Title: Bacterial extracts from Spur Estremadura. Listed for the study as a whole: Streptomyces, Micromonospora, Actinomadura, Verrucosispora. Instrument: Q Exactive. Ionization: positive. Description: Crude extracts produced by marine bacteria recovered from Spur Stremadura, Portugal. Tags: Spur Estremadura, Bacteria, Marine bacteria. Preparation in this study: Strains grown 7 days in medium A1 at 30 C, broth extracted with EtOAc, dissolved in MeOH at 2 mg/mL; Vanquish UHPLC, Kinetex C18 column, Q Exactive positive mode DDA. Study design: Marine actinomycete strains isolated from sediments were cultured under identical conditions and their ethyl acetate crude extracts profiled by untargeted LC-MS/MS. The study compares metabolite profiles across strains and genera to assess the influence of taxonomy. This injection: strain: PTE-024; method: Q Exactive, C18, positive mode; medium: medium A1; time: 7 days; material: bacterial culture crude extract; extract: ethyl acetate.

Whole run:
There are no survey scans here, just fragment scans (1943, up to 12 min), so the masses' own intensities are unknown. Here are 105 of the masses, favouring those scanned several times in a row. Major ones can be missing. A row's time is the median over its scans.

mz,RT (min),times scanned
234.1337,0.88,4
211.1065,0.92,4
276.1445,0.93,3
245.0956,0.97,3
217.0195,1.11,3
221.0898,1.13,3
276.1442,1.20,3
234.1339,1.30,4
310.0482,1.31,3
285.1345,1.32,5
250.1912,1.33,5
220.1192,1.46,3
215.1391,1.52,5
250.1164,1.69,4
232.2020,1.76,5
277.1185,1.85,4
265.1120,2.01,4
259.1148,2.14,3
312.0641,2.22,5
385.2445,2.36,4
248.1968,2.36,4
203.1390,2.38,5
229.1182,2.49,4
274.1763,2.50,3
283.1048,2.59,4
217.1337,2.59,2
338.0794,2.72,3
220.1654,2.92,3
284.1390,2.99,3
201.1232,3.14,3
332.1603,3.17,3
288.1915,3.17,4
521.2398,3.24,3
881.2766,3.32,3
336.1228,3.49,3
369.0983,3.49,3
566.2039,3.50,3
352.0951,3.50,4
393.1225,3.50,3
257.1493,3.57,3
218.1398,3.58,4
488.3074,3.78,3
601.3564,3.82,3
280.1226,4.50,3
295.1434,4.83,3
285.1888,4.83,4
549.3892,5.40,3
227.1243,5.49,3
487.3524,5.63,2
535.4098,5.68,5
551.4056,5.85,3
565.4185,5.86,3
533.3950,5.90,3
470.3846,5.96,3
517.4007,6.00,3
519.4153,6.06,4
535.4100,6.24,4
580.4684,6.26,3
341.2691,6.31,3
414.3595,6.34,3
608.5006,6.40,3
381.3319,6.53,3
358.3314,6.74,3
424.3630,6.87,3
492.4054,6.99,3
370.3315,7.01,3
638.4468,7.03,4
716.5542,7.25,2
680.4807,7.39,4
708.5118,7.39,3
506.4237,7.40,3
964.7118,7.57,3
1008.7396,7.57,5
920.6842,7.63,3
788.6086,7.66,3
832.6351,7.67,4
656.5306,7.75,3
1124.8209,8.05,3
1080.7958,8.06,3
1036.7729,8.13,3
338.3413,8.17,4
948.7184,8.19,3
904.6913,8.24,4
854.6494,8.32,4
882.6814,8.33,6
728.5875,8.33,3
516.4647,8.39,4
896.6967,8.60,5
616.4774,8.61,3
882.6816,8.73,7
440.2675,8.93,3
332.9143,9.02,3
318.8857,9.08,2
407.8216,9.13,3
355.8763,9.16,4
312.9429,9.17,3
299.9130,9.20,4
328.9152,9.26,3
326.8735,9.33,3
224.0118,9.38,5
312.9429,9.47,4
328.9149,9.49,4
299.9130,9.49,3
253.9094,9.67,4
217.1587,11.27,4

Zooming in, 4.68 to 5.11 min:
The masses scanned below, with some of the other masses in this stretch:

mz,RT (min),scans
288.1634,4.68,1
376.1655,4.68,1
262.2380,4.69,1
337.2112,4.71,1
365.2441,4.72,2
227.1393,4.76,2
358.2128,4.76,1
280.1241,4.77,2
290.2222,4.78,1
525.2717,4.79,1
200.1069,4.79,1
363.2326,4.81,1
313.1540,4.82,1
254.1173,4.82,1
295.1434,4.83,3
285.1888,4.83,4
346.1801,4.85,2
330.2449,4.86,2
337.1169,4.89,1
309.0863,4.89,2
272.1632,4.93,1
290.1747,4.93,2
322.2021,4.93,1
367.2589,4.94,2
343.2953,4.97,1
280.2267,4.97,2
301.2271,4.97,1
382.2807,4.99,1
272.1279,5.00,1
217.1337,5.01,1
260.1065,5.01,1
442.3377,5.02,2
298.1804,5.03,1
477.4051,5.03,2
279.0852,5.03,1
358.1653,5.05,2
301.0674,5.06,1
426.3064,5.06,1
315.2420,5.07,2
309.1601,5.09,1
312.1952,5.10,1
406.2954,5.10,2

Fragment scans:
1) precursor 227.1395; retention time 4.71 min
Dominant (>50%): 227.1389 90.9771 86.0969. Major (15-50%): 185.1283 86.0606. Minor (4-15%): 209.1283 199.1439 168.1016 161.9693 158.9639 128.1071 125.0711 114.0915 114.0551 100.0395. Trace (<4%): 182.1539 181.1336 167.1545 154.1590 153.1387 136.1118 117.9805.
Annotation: Likely formula C11H18N2O3 ([M+H]+, ion C11H19N2O3+). Confidence 0.91. Likely class: Carboxylic acids and derivatives.
Structure candidates for C11H18N2O3 [M+H]+, most likely first:
- cyclo(L-Leu-L-4-Hyp), CC(C)CC1NC(=O)C2CC(O)CN2C1=O (9%)
- CCC(C)C1NC(=O)C2CC(O)CN2C1=O (8%)
- CC(C)CC1NC(=O)C2C(O)CCN2C1=O (7%)
- CC(C)CC1N=C(O)C2CCC(O)N2C1=O (3%)
- other (73%)
Peak assignments:
- 227.1389: C11H19N2O3+ precursor
- 209.1283: C11H17N2O2+
- 199.1439: C10H19N2O2+
- 185.1283: C9H17N2O2+
- 181.1336: C10H17N2O+
- 168.1016: C9H14NO2+
- 153.1387: C9H17N2+
- 136.1118: C9H14N+
- 128.1071: C7H14NO+
- 125.0711: C6H9N2O+
- 114.0915: C6H12NO+
- 114.0551: C5H8NO2+
- 100.0395: C4H6NO2+
- 86.0969: C5H12N+
- 86.0606: C4H8NO+

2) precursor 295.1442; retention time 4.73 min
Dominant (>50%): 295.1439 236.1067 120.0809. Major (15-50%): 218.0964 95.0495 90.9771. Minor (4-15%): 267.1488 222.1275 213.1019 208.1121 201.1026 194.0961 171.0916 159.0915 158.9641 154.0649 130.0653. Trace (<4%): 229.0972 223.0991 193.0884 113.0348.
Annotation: Likely formula C18H18N2O2 ([M+H]+, ion C18H19N2O2+). Confidence 0.87.
Peak assignments:
- 295.1439: C18H19N2O2+ precursor
- 267.1488: C17H19N2O+
- 236.1067: C16H14NO+
- 222.1275: C16H16N+
- 218.0964: C16H12N+
- 213.1019: C13H13N2O+
- 208.1121: C15H14N+
- 201.1026: C12H13N2O+
- 194.0961: C14H12N+
- 171.0916: C11H11N2+
- 159.0915: C10H11N2+
- 154.0649: C11H8N+
- 130.0653: C9H8N+
- 120.0809: C8H10N+
- 95.0495: C6H7O+

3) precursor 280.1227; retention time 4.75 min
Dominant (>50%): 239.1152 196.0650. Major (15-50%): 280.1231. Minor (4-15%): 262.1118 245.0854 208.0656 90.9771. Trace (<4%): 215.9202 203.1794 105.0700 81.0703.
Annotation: Likely formula C12H17N5OS ([M+H]+, ion C12H18N5OS+). Confidence 0.90.
Structure candidates for C12H17N5OS [M+H]+, most likely first:
- CSc1nc(NCC=C(C)CO)c2c(ncn2C)n1 (19%)
- CSc1nc(NCC=C(C)CO)c2ncn(C)c2n1 (in silico) (6%)
- CSc1nc(N(C)CC=C(C)CO)c2[nH]cnc2n1 (in silico) (4%)
- other (71%)
Peak assignments:
- 280.1231: C12H18N5OS+ precursor
- 262.1118: C12H16N5S+
- 245.0854: C12H13N4S+
- 208.0656: C8H10N5S+
- 196.0650: C7H10N5S+

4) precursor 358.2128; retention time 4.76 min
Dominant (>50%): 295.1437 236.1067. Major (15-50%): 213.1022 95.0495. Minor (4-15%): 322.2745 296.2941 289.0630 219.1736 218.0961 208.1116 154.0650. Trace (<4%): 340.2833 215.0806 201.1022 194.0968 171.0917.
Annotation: Small ions: 95.0495 C6H7O+. Tentative formulas, best first: C20H28N3O3+ 0.20. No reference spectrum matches.

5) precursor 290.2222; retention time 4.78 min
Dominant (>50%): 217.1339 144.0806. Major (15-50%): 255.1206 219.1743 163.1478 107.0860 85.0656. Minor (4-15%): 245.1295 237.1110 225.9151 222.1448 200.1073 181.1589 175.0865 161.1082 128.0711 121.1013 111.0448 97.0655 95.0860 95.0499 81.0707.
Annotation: Small ions: 163.1478 C12H19+, 144.0806 C10H10N+, 121.1013 C9H13+, 107.0860 C8H11+, 95.0860 C7H11+, 95.0499 C6H7O+, 85.0656 C5H9O+, 81.0707 C6H9+. Tentative formulas, best first: C17H28N3O+ 0.44. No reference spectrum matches.

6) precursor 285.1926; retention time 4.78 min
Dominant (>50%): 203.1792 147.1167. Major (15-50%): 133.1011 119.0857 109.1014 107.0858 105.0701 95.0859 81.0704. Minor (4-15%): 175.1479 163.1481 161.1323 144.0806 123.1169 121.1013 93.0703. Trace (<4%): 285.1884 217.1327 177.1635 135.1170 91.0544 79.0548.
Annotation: Small ions: 163.1481 C12H19+, 161.1323 C12H17+, 147.1167 C11H15+, 133.1011 C10H13+, 123.1169 C9H15+, 121.1013 C9H13+, 119.0857 C9H11+, 109.1014 C8H13+, 107.0858 C8H11+, 105.0701 C8H9+, 95.0859 C7H11+, 93.0703 C7H9+, 81.0704 C6H9+. Formula: undetermined. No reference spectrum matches.

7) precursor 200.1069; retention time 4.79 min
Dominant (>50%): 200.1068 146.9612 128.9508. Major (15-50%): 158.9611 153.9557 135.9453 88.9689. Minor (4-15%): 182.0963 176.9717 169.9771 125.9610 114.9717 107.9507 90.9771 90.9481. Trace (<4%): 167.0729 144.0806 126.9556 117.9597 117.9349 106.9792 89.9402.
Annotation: The ion is C13H14NO+. Much of the strong signal is not assigned to this ion.

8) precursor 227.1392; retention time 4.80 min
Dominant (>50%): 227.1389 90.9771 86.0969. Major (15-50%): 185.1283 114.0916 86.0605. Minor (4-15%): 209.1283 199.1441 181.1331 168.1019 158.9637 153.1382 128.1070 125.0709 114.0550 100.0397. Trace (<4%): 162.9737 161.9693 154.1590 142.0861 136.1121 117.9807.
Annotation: The ion is C11H19N2O3+. Confidence 0.98. Likely class: Carboxylic acids and derivatives.
Peak assignments:
- 227.1389: C11H19N2O3+ precursor
- 209.1283: C11H17N2O2+
- 199.1441: C10H19N2O2+
- 185.1283: C9H17N2O2+
- 181.1331: C10H17N2O+
- 168.1019: C9H14NO2+
- 153.1382: C9H17N2+
- 142.0861: C7H12NO2+
- 136.1121: C9H14N+
- 128.1070: C7H14NO+
- 125.0709: C6H9N2O+
- 114.0916: C6H12NO+
- 114.0550: C5H8NO2+
- 100.0397: C4H6NO2+
- 86.0969: C5H12N+
- 86.0605: C4H8NO+

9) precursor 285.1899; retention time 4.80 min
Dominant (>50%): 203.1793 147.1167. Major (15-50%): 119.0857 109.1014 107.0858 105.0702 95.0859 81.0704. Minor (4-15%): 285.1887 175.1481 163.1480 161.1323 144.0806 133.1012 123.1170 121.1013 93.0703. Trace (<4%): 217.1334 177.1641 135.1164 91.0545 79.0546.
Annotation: Small ions: 163.1480 C12H19+, 123.1170 C9H15+, 121.1013 C9H13+, 109.1014 C8H13+, 107.0858 C8H11+, 95.0859 C7H11+, 93.0703 C7H9+, 81.0704 C6H9+. Formula: undetermined. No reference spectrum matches.

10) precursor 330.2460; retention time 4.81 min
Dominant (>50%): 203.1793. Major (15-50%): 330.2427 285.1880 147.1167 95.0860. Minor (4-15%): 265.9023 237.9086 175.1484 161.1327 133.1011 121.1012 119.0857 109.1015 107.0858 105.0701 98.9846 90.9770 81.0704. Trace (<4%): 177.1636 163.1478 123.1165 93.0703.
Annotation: Neutral losses: C2H7N to 285.1880. Small ions: 121.1012 C9H13+, 119.0857 C9H11+, 109.1015 C8H13+, 107.0858 C8H11+, 105.0701 C8H9+, 95.0860 C7H11+, 81.0704 C6H9+. Tentative formulas, best first: C18H36NO2S+ 0.35. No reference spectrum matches.

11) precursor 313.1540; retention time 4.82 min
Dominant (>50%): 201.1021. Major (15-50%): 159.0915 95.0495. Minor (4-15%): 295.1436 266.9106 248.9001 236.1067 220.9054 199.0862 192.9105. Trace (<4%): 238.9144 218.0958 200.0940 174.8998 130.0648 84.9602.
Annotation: Likely formula C18H20N2O3 ([M+H]+, ion C18H21N2O3+). Confidence 0.91.
Peak assignments:
- 295.1436: C18H19N2O2+
- 236.1067: C16H14NO+
- 201.1021: C12H13N2O+
- 199.0862: C12H11N2O+
- 159.0915: C10H11N2+
- 95.0495: C6H7O+

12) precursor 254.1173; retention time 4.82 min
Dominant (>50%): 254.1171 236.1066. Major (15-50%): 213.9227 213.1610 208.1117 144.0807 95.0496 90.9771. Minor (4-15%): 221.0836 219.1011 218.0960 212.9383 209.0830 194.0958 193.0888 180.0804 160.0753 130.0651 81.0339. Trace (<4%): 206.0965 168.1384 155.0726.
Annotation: The ion is C16H16NO2+. Confidence 0.98.
Peak assignments:
- 254.1171: C16H16NO2+ precursor
- 236.1066: C16H14NO+
- 221.0836: C15H11NO+•
- 218.0960: C16H12N+
- 208.1117: C15H14N+
- 206.0965: C15H12N+
- 194.0958: C14H12N+
- 193.0888: C14H11N+•
- 180.0804: C13H10N+
- 160.0753: C10H10NO+
- 144.0807: C10H10N+
- 130.0651: C9H8N+
- 95.0496: C6H7O+
- 81.0339: C5H5O+

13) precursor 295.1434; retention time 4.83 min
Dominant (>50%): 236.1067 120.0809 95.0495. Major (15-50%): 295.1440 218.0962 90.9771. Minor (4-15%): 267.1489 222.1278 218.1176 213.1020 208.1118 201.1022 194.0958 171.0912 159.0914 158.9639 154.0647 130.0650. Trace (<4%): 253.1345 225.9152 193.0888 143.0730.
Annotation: Elutes with scan 11, and together they fit one molecule, C18H20N2O3, as [M+H]+ there and [M+H-H2O]+ here. That would make the ion C18H19N2O2+.
Peak assignments:
- 295.1440: C18H19N2O2+ precursor
- 267.1489: C17H19N2O+
- 236.1067: C16H14NO+
- 222.1278: C16H16N+
- 218.1176: C13H16NO2+
- 218.0962: C16H12N+
- 213.1020: C13H13N2O+
- 208.1118: C15H14N+
- 201.1022: C12H13N2O+
- 194.0958: C14H12N+
- 171.0912: C11H11N2+
- 159.0914: C10H11N2+
- 154.0647: C11H8N+
- 130.0650: C9H8N+
- 120.0809: C8H10N+
- 95.0495: C6H7O+

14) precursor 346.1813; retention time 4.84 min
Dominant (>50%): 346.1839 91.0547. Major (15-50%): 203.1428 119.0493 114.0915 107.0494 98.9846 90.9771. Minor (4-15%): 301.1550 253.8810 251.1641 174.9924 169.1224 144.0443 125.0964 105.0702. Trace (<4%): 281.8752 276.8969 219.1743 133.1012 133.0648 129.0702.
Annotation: Small ions: 114.0915 C6H12NO+, 107.0494 C7H7O+, 105.0702 C8H9+, 91.0547 C7H7+. Formula: undetermined. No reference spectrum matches.

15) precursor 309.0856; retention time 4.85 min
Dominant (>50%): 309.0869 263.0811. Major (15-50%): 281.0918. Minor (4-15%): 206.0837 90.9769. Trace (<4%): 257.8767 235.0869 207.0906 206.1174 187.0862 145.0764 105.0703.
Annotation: Likely Flazin, O=C(O)c1cc2c([nH]c3ccccc32)c(-c2ccc(CO)o2)n1 (C17H12N2O4, [M+H]+). Confidence 0.76.
Structure candidates for C17H12N2O4 [M+H]+, most likely first:
- Flazin, O=C(O)c1cc2c([nH]c3ccccc32)c(-c2ccc(CO)o2)n1 (76%)
- other (24%)
Peak assignments:
- 309.0869: C17H13N2O4+ precursor
- 281.0918: C16H13N2O3+
- 263.0811: C16H11N2O2+

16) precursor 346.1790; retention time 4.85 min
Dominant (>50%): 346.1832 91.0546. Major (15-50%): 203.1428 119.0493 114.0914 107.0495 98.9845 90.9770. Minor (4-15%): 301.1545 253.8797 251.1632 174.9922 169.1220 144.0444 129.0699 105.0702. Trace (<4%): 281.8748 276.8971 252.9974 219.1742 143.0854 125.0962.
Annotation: Small ions: 107.0495 C7H7O+, 105.0702 C8H9+, 91.0546 C7H7+. Formula: undetermined. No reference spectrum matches.

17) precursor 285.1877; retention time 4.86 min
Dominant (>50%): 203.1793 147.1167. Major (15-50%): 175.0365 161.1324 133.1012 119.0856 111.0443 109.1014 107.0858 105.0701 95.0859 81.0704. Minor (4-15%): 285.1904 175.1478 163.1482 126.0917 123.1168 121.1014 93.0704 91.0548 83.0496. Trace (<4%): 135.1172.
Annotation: Small ions: 163.1482 C12H19+, 123.1168 C9H15+, 121.1014 C9H13+, 111.0443 C6H7O2+, 109.1014 C8H13+, 107.0858 C8H11+, 95.0859 C7H11+, 93.0704 C7H9+, 83.0496 C5H7O+, 81.0704 C6H9+. Formula: undetermined. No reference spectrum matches.

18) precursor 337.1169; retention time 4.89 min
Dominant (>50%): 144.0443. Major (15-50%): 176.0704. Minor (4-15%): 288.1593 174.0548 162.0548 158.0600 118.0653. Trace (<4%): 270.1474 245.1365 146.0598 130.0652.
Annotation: Likely formula C19H16N2O4 ([M+H]+, ion C19H17N2O4+). Confidence 0.85.
Peak assignments:
- 176.0704: C10H10NO2+
- 174.0548: C10H8NO2+
- 162.0548: C9H8NO2+
- 158.0600: C10H8NO+
- 144.0443: C9H6NO+
- 118.0653: C8H8N+

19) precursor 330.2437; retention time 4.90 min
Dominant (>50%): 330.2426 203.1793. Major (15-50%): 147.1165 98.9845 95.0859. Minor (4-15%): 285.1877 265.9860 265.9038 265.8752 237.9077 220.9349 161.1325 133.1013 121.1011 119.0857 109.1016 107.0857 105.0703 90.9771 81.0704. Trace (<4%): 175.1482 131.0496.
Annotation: Best ion formula, uncertain: C21H32NO2+. Confidence 0.76.
Peak assignments:
- 330.2426: C21H32NO2+ precursor
- 203.1793: C15H23+
- 175.1482: C13H19+
- 161.1325: C12H17+
- 147.1165: C11H15+
- 133.1013: C10H13+
- 131.0496: C9H7O+
- 121.1011: C9H13+
- 119.0857: C9H11+
- 109.1016: C8H13+
- 107.0857: C8H11+
- 105.0703: C8H9+
- 95.0859: C7H11+
- 81.0704: C6H9+

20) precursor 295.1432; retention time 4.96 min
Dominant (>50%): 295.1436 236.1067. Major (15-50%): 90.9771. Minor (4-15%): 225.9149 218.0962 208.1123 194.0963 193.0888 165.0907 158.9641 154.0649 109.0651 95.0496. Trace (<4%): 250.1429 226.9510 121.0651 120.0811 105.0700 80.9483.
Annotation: Comes out with scan 11, and the two masses fit one molecule, C18H20N2O3, as [M+H]+ there and [M+H-H2O]+ here. That would make the ion C18H19N2O2+.
Peak assignments:
- 295.1436: C18H19N2O2+ precursor
- 236.1067: C16H14NO+
- 218.0962: C16H12N+
- 208.1123: C15H14N+
- 194.0963: C14H12N+
- 165.0907: C10H13O2+
- 154.0649: C11H8N+
- 109.0651: C7H9O+
- 95.0496: C6H7O+

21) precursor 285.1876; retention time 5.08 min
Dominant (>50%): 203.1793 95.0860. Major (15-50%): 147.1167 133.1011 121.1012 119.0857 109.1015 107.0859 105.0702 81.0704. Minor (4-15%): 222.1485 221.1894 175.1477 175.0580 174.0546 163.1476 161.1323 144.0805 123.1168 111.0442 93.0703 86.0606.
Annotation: Small ions: 163.1476 C12H19+, 123.1168 C9H15+, 121.1012 C9H13+, 111.0442 C6H7O2+, 109.1015 C8H13+, 107.0859 C8H11+, 95.0860 C7H11+, 93.0703 C7H9+, 81.0704 C6H9+. Tentative formulas, best first: C16H29O2S+ 0.19. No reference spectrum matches.

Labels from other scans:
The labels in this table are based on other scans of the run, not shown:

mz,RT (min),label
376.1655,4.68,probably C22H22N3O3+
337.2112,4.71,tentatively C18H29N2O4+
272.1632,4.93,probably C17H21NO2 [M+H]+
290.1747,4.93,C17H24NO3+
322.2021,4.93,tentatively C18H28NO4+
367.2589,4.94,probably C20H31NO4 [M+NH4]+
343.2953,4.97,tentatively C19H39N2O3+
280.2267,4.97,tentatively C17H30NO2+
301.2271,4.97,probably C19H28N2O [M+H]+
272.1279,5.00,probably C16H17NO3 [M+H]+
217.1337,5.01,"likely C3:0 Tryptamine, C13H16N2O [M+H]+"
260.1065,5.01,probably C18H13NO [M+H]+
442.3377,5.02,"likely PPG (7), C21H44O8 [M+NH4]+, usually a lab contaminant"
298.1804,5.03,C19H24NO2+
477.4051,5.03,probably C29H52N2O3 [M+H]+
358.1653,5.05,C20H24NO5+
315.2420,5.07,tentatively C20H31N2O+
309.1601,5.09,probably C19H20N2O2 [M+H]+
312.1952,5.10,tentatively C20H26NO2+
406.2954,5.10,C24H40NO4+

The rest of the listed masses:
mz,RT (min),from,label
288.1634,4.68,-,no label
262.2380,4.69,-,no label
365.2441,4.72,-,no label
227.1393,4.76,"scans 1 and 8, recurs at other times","probably C11H18N2O3 [M+H]+ (perhaps background, or a peak's tail)"
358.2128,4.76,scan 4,no label
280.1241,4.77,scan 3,probably C12H17N5OS [M+H]+
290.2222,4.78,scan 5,no label
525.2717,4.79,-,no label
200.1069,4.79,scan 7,probably C13H14NO+ (the spectrum may be mixed)
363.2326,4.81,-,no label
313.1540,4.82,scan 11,probably C18H20N2O3 [M+H]+
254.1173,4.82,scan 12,C16H16NO2+
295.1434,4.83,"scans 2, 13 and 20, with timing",probably [M+H-H2O]+ of the molecule that gives 313.1540 (C18H20N2O3)
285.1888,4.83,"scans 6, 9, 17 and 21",no label
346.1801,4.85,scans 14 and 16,no label
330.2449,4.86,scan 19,tentatively C21H32NO2+
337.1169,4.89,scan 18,probably C19H16N2O4 [M+H]+
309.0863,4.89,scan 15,"likely Flazin, C17H12N2O4 [M+H]+"
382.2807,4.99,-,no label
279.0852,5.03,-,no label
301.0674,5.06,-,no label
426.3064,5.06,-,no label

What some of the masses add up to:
- At 4.82 min, 2 masses probably come from one molecule, C18H20N2O3: 313.1540 [M+H]+ and 295.1434 [M+H-H2O]+.